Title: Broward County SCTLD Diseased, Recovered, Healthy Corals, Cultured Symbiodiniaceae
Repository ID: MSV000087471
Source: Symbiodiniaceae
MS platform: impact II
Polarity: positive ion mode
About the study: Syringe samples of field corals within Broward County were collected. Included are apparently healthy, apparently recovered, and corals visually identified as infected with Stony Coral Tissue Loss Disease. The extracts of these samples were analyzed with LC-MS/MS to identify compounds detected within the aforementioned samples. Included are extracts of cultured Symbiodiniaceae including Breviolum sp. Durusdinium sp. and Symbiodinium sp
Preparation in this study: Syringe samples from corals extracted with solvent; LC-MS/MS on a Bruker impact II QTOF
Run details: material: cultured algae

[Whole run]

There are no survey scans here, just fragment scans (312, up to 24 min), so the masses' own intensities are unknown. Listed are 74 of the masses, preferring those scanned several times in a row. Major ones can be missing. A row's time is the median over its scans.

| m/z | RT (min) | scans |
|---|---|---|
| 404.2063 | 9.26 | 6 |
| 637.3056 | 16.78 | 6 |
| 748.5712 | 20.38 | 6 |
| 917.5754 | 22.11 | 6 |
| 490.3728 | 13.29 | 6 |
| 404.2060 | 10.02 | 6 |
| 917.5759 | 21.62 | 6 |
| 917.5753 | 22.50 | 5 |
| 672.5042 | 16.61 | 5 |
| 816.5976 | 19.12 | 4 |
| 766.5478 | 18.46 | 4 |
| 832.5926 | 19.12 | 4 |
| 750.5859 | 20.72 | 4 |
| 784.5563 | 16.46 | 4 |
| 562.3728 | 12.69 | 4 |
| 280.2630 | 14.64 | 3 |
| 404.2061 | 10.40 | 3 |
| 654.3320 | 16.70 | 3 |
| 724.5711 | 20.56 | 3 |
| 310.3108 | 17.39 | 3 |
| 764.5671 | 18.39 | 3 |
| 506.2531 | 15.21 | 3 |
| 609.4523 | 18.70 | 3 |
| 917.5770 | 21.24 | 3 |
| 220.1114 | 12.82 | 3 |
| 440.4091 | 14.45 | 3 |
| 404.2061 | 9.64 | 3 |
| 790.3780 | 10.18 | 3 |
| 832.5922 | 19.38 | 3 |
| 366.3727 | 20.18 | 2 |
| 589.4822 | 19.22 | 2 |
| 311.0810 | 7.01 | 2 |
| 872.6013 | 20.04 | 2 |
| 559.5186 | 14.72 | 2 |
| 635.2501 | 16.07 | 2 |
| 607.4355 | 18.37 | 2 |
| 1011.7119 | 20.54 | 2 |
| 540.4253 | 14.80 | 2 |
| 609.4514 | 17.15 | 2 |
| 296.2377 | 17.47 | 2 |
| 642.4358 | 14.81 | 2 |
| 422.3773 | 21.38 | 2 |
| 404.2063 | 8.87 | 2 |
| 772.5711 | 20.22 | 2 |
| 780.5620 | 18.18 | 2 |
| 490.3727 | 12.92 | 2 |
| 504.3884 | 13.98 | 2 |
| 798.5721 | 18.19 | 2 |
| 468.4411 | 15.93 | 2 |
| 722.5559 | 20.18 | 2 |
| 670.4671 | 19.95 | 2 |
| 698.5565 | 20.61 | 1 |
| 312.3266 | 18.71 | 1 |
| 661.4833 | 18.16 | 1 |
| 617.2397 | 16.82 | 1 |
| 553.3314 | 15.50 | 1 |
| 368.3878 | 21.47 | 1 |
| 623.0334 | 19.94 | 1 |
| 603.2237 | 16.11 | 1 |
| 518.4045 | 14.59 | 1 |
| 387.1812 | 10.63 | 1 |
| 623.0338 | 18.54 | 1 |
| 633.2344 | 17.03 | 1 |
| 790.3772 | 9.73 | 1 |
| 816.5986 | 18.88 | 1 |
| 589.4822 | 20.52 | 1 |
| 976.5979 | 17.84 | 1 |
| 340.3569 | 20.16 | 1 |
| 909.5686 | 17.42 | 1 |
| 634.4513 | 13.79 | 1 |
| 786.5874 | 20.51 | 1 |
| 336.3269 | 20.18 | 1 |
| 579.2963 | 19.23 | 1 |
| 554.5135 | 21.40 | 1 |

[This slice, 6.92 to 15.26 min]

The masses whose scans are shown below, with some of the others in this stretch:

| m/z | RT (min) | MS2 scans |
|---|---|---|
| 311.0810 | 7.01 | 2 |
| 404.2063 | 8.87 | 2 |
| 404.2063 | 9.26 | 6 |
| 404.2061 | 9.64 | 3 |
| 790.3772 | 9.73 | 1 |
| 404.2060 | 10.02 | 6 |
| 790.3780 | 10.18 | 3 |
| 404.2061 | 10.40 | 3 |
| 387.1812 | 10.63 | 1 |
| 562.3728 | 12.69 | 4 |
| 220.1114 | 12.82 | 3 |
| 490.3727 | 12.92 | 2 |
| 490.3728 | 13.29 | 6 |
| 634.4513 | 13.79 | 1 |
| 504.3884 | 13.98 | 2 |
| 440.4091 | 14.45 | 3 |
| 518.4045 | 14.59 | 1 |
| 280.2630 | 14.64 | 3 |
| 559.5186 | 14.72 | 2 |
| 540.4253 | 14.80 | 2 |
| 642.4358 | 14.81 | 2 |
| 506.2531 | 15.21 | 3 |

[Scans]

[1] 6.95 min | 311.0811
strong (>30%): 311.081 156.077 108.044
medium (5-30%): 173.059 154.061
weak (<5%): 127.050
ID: Likely Sulfadimethoxine, COc1cc(NS(=O)(=O)c2ccc(N)cc2)nc(OC)n1 (C12H14N4O4S, [M+H]+). (p = 0.81). Likely class: Benzene and substituted derivatives.
Chance of each structure for C12H14N4O4S [M+H]+:
  Sulfadimethoxine, COc1cc(NS(=O)(=O)c2ccc(N)cc2)nc(OC)n1 (81%)
  Sulfadoxine, COc1ncnc(NS(=O)(=O)c2ccc(N)cc2)c1OC (10%)
  sulphamoprine, COc1cc(OC)nc(NS(=O)(=O)c2ccc(N)cc2)n1 (6%)
  something else (3%)
Fragment ions:
  m/z 311.081 precursor
  m/z 156.077 C6H10N3O2+ from *Nc1cc(OC)nc(OC)n1
  m/z 154.061 C6H8N3O2+ from *Nc1cc(OC)nc(OC)n1
  m/z 127.050 C5H7N2O2+
  m/z 108.044 C6H6NO+

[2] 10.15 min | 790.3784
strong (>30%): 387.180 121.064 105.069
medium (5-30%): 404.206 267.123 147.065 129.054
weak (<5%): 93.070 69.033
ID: C44H56NO12+; most likely C22H26O6 as [2M+NH4]+. No structure assigned. This ion alone may not settle the call. (p = 0.88).
Fragment ions:
  m/z 404.206 C22H30NO6+
  m/z 387.180 C22H27O6+
  m/z 267.123 C14H19O5+
  m/z 147.065 C6H11O4+
  m/z 129.054 C6H9O3+
  m/z 121.064 C8H9O+
  m/z 105.069 C8H9+

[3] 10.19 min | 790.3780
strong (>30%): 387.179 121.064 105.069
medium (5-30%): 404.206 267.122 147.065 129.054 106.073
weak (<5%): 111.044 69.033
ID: C44H56NO12+; most likely C22H26O6 as [2M+NH4]+. No structure assigned. This ion alone may not settle the call. (p = 0.88).
Fragment ions:
  m/z 404.206 C22H30NO6+
  m/z 387.179 C22H27O6+
  m/z 267.122 C14H19O5+
  m/z 147.065 C6H11O4+
  m/z 129.054 C6H9O3+
  m/z 121.064 C8H9O+
  m/z 105.069 C8H9+

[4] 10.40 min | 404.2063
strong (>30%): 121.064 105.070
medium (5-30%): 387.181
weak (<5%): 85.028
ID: C22H30NO6+; most likely C22H26O6 as [M+NH4]+. No structure assigned. (p = 0.88).
Chance of each structure for C22H26O6 [M+NH4]+:
  Cc1ccc(C2OC3COC(c4ccc(C)cc4)OC3C(C(O)CO)O2)cc1 (14%)
  something else (86%)
Fragment ions:
  m/z 387.181 C22H27O6+ loss of NH3
  m/z 121.064 C8H9O+
  m/z 105.070 C8H9+
  m/z 85.028 C4H5O2+

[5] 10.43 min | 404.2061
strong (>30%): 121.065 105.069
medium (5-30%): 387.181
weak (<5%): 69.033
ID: C22H30NO6+; most likely C22H26O6 as [M+NH4]+. No structure assigned. (p = 0.88).
Chance of each structure for C22H26O6 [M+NH4]+:
  Cc1ccc(C2OC3COC(c4ccc(C)cc4)OC3C(C(O)CO)O2)cc1 (14%)
  something else (86%)
Fragment ions:
  m/z 387.181 C22H27O6+ loss of NH3
  m/z 121.065 C8H9O+
  m/z 105.069 C8H9+
  m/z 69.033 C4H5O+

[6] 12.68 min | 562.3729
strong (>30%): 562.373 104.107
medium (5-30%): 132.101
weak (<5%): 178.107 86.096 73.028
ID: [M+H]+ of C32H51NO7; a weak lead is LDGCC 22:6, CCC=CCC=CCC=CCC=CCC=CCC=CCCC(=O)OCC(O)COC(OCC[N+](C)(C)C)C(=O)[O-] or something close to it. (p = 0.67). Likely class: Glycerolipids.
Fragment ions:
  m/z 562.373 precursor
  m/z 132.101 C6H14NO2+
  m/z 104.107 C5H14NO+

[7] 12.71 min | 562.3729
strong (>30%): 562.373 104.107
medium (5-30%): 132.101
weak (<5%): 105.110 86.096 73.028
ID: [M+H]+ of C32H51NO7; a weak lead is LDGCC 22:6, CCC=CCC=CCC=CCC=CCC=CCC=CCCC(=O)OCC(O)COC(OCC[N+](C)(C)C)C(=O)[O-] or something close to it. (p = 0.66). Likely class: Glycerolipids.
Fragment ions:
  m/z 562.373 precursor
  m/z 132.101 C6H14NO2+
  m/z 104.107 C5H14NO+
  m/z 86.096 C5H12N+

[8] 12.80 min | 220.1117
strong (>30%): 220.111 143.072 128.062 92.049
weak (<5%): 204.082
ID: Likely N-Phenyl-1-naphthylamine, c1ccc(Nc2cccc3ccccc23)cc1 (C16H13N, [M+H]+). (p = 0.70).
Chance of each structure for C16H13N [M+H]+:
  N-Phenyl-1-naphthylamine, c1ccc(Nc2cccc3ccccc23)cc1 (70%)
  N-Phenyl-2-naphthylamine, c1ccc(Nc2ccc3ccccc3c2)cc1 (11%)
  something else (19%)
Fragment ions:
  m/z 220.111 precursor
  m/z 204.082 C15H10N+ loss of CH4
  m/z 92.049 C6H6N+ from *Nc1ccccc1

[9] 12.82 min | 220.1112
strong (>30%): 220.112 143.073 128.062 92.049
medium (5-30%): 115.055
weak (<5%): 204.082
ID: Tentatively N-Phenyl-1-naphthylamine, c1ccc(Nc2cccc3ccccc23)cc1 (C16H13N, [M+H]+). (p = 0.69). Likely class: Naphthalenes.
Chance of each structure for C16H13N [M+H]+:
  N-Phenyl-1-naphthylamine, c1ccc(Nc2cccc3ccccc23)cc1 (69%)
  N-Phenyl-2-naphthylamine, c1ccc(Nc2ccc3ccccc3c2)cc1 (11%)
  something else (20%)
Fragment ions:
  m/z 220.112 precursor
  m/z 204.082 C15H10N+ loss of CH4
  m/z 115.055 C9H7+
  m/z 92.049 C6H6N+

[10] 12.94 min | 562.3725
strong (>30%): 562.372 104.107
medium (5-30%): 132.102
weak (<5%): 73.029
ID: [M+H]+ of C32H51NO7; a weak lead is LDGCC 22:6, CCC=CCC=CCC=CCC=CCC=CCC=CCCC(=O)OCC(O)COC(OCC[N+](C)(C)C)C(=O)[O-] or something close to it. (p = 0.66).
Fragment ions:
  m/z 562.372 precursor
  m/z 132.102 C6H14NO2+
  m/z 104.107 C5H14NO+

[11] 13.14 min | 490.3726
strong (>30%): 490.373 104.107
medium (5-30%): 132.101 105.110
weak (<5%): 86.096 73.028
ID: [M+H]+ of C26H51NO7; probably LDGCC 16:0, CCCCCCCCCCCCCCCC(=O)OCC(O)COC(OCC[N+](C)(C)C)C(=O)[O-] or a near isomer. (p = 0.84).
Fragment ions:
  m/z 490.373 precursor
  m/z 132.101 C6H14NO2+
  m/z 104.107 C5H14NO+
  m/z 86.096 C5H12N+

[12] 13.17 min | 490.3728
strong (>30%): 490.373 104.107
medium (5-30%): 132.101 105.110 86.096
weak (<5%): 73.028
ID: [M+H]+ of C26H51NO7; probably LDGCC 16:0, CCCCCCCCCCCCCCCC(=O)OCC(O)COC(OCC[N+](C)(C)C)C(=O)[O-] or a near isomer. (p = 0.84).
Fragment ions:
  m/z 490.373 precursor
  m/z 132.101 C6H14NO2+
  m/z 104.107 C5H14NO+
  m/z 86.096 C5H12N+

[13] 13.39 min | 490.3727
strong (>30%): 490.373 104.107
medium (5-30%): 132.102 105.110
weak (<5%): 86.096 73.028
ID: [M+H]+ of C26H51NO7; probably LDGCC 16:0, CCCCCCCCCCCCCCCC(=O)OCC(O)COC(OCC[N+](C)(C)C)C(=O)[O-] or a near isomer. (p = 0.84).
Fragment ions:
  m/z 490.373 precursor
  m/z 132.102 C6H14NO2+
  m/z 104.107 C5H14NO+
  m/z 86.096 C5H12N+

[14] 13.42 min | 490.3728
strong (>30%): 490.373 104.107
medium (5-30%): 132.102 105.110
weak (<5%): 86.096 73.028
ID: [M+H]+ of C26H51NO7; probably LDGCC 16:0, CCCCCCCCCCCCCCCC(=O)OCC(O)COC(OCC[N+](C)(C)C)C(=O)[O-] or a near isomer. (p = 0.84).
Fragment ions:
  m/z 490.373 precursor
  m/z 132.102 C6H14NO2+
  m/z 104.107 C5H14NO+
  m/z 86.096 C5H12N+

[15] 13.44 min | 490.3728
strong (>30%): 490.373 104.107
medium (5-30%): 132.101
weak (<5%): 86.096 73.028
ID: [M+H]+ of C26H51NO7; probably LDGCC 16:0, CCCCCCCCCCCCCCCC(=O)OCC(O)COC(OCC[N+](C)(C)C)C(=O)[O-] or a near isomer. (p = 0.84).
Fragment ions:
  m/z 490.373 precursor
  m/z 132.101 C6H14NO2+
  m/z 104.107 C5H14NO+

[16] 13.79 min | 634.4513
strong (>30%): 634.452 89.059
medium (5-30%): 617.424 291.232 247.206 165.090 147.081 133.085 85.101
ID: Level 3: C33H60O10 | [M+NH4]+ | Nonoxynol-9 or isomer | CCCCCCCCCc1ccc(OCCOCCOCCOCCOCCOCCOCCOCCOCCO)cc1.
Fragment ions:
  m/z 634.452 precursor
  m/z 617.424 C33H61O10+ loss of NH3
  m/z 291.232 C19H31O2+
  m/z 247.206 C17H27O+
  m/z 165.090 C10H13O2+
  m/z 147.081 C10H11O+
  m/z 133.085 C6H13O3+
  m/z 89.059 C4H9O2+
  m/z 85.101 C6H13+

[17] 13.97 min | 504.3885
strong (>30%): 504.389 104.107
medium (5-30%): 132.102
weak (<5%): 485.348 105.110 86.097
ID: Ranked ion formulas (unconfirmed): C27H54NO7+ 0.40. Small ions: 104.107 C5H14NO+.

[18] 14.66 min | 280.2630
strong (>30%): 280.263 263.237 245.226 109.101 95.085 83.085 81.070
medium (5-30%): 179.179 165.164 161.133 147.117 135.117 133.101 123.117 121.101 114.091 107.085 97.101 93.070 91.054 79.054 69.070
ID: Composition C18H34NO+; not identified further. (p = 1.00). Likely class: Fatty Acyls.
Fragment ions:
  m/z 280.263 precursor
  m/z 263.237 C18H31O+ loss of NH3
  m/z 245.226 C18H29+ loss of H2O + NH3
  m/z 179.179 C13H23+
  m/z 165.164 C12H21+
  m/z 147.117 C11H15+
  m/z 135.117 C10H15+
  m/z 133.101 C10H13+
  m/z 123.117 C9H15+
  m/z 121.101 C9H13+
  m/z 114.091 C6H12NO+
  m/z 109.101 C8H13+
  m/z 107.085 C8H11+
  m/z 97.101 C7H13+
  m/z 95.085 C7H11+
  m/z 93.070 C7H9+
  m/z 91.054 C7H7+
  m/z 83.085 C6H11+
  m/z 81.070 C6H9+
  m/z 79.054 C6H7+
  m/z 69.070 C5H9+

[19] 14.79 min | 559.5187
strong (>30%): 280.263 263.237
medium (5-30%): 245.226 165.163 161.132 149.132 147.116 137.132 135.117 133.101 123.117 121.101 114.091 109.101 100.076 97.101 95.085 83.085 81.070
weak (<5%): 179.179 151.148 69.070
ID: Composition C36H67N2O2+; not identified further. (p = 0.99). Likely class: Fatty Acyls.
Fragment ions:
  m/z 280.263 C18H34NO+
  m/z 263.237 C18H31O+
  m/z 245.226 C18H29+
  m/z 179.179 C13H23+
  m/z 165.163 C12H21+
  m/z 161.132 C12H17+
  m/z 151.148 C11H19+
  m/z 149.132 C11H17+
  m/z 147.116 C11H15+
  m/z 137.132 C10H17+
  m/z 135.117 C10H15+
  m/z 133.101 C10H13+
  m/z 123.117 C9H15+
  m/z 121.101 C9H13+
  m/z 114.091 C6H12NO+
  m/z 109.101 C8H13+
  m/z 100.076 C5H10NO+
  m/z 97.101 C7H13+
  m/z 95.085 C7H11+
  m/z 83.085 C6H11+
  m/z 81.070 C6H9+
  m/z 69.070 C5H9+

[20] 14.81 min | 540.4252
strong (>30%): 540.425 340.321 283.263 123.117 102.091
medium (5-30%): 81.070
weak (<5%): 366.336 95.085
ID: C31H58NO6+; most likely C31H57NO6 as [M+H]+. No structure assigned. (p = 0.96).
Chance of each structure for C31H57NO6 [M+H]+:
  CCCCCCCCCCCCCCCC(=O)OCCN1C(C)(C)CC(OC(=O)CCC(=O)O)CC1(C)C (in silico) (23%)
  something else (77%)
Fragment ions:
  m/z 540.425 precursor
  m/z 366.336 C23H44NO2+
  m/z 340.321 C21H42NO2+
  m/z 283.263 C18H35O2+
  m/z 123.117 C9H15+
  m/z 102.091 C5H12NO+
  m/z 95.085 C7H11+
  m/z 81.070 C6H9+

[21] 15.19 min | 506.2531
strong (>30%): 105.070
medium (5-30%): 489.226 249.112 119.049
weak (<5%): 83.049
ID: C30H36NO6+; most likely C30H32O6 as [M+NH4]+. No structure assigned. (p = 0.88).
Chance of each structure for C30H32O6 [M+NH4]+:
  Cc1ccc(C2OCC(C3OC(c4ccc(C)cc4)OC4COC(c5ccc(C)cc5)OC43)O2)cc1 (11%)
  something else (89%)
Fragment ions:
  m/z 489.226 C30H33O6+ loss of NH3
  m/z 249.112 C14H17O4+
  m/z 119.049 C8H7O+
  m/z 105.070 C8H9+
  m/z 83.049 C5H7O+

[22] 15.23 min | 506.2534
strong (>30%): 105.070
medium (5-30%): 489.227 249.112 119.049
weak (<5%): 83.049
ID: C30H36NO6+; most likely C30H32O6 as [M+NH4]+. No structure assigned. (p = 0.88).
Chance of each structure for C30H32O6 [M+NH4]+:
  Cc1ccc(C2OCC(C3OC(c4ccc(C)cc4)OC4COC(c5ccc(C)cc5)OC43)O2)cc1 (11%)
  something else (89%)
Fragment ions:
  m/z 489.227 C30H33O6+ loss of NH3
  m/z 249.112 C14H17O4+
  m/z 119.049 C8H7O+
  m/z 105.070 C8H9+
  m/z 83.049 C5H7O+

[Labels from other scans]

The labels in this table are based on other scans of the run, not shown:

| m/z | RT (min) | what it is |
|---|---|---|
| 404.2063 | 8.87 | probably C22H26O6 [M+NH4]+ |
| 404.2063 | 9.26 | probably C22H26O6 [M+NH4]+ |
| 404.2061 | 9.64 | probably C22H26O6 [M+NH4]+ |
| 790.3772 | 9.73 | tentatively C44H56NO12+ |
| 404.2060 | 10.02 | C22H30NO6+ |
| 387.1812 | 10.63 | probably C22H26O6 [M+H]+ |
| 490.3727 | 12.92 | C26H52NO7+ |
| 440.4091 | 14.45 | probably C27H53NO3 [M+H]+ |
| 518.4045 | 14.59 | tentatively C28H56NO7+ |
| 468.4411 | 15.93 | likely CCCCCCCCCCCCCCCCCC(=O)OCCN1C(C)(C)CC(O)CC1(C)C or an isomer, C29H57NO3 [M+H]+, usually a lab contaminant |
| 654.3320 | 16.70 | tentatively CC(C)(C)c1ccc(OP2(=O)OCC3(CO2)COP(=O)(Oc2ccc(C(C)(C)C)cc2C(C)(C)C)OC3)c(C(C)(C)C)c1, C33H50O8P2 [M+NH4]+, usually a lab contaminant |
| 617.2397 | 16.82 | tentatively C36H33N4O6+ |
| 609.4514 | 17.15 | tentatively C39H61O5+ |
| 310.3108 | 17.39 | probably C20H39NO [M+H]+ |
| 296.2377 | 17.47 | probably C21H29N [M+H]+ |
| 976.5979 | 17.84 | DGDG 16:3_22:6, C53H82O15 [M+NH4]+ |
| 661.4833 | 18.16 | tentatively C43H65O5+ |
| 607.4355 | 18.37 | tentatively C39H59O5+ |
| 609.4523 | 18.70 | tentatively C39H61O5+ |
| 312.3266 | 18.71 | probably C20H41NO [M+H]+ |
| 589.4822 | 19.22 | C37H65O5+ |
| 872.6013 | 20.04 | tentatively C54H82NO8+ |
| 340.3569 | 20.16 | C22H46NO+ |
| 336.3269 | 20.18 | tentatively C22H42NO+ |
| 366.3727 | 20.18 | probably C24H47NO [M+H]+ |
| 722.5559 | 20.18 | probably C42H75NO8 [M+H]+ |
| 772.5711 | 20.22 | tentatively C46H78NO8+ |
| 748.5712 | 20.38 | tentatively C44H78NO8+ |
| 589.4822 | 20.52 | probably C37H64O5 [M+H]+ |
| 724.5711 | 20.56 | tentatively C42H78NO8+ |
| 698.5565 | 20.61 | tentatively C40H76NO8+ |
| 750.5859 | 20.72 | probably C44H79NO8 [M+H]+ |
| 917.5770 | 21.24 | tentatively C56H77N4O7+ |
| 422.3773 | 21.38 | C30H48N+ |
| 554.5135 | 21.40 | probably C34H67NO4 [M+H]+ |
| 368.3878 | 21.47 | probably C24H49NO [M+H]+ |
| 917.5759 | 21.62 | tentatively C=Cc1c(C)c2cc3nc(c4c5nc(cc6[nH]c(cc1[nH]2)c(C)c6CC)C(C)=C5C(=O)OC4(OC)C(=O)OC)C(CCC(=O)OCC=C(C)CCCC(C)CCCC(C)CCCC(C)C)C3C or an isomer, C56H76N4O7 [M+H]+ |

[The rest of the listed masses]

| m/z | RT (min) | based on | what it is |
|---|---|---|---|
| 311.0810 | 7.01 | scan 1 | likely Sulfadimethoxine, C12H14N4O4S [M+H]+, often an added standard |
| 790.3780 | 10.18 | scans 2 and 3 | probably C22H26O6 [2M+NH4]+ |
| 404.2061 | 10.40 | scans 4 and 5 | probably C22H26O6 [M+NH4]+ |
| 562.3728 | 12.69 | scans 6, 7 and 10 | tentatively LDGCC 22:6 or an isomer, C32H51NO7 [M+H]+ |
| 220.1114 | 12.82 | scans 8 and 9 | likely N-Phenyl-1-naphthylamine, C16H13N [M+H]+, usually a lab contaminant |
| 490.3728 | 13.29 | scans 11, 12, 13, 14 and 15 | likely LDGCC 16:0 or an isomer, C26H51NO7 [M+H]+ |
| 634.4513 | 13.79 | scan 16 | tentatively Nonoxynol-9 or an isomer, C33H60O10 [M+NH4]+, usually a lab contaminant |
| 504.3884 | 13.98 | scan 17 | unknown |
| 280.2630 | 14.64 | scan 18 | C18H34NO+ |
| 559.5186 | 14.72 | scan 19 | C36H67N2O2+ |
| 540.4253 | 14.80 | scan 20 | probably C31H57NO6 [M+H]+ |
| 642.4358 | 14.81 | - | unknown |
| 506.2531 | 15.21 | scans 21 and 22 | probably C30H32O6 [M+NH4]+ |
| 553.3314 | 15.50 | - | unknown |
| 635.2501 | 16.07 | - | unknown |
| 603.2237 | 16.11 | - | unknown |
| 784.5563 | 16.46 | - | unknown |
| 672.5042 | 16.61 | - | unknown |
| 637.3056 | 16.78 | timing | probably [M+H]+ of the molecule that gives 654.3320 (C33H50O8P2), usually a lab contaminant |
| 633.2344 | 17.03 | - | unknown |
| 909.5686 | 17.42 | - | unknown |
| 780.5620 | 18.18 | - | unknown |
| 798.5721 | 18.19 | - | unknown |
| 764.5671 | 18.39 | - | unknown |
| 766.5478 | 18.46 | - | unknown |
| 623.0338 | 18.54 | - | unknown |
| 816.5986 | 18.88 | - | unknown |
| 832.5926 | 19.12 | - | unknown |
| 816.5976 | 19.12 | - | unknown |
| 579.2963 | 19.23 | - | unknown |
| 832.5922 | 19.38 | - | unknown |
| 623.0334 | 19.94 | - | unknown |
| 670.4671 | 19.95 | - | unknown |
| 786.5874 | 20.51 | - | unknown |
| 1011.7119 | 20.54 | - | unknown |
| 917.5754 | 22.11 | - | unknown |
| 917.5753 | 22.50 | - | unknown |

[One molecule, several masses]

- At 16.70 min, 2 masses probably come from one molecule, tentatively CC(C)(C)c1ccc(OP2(=O)OCC3(CO2)COP(=O)(Oc2ccc(C(C)(C)C)cc2C(C)(C)C)OC3)c(C(C)(C)C)c1 (C33H50O8P2), usually a lab contaminant: 654.3320 [M+NH4]+ and 637.3056 [M+H]+.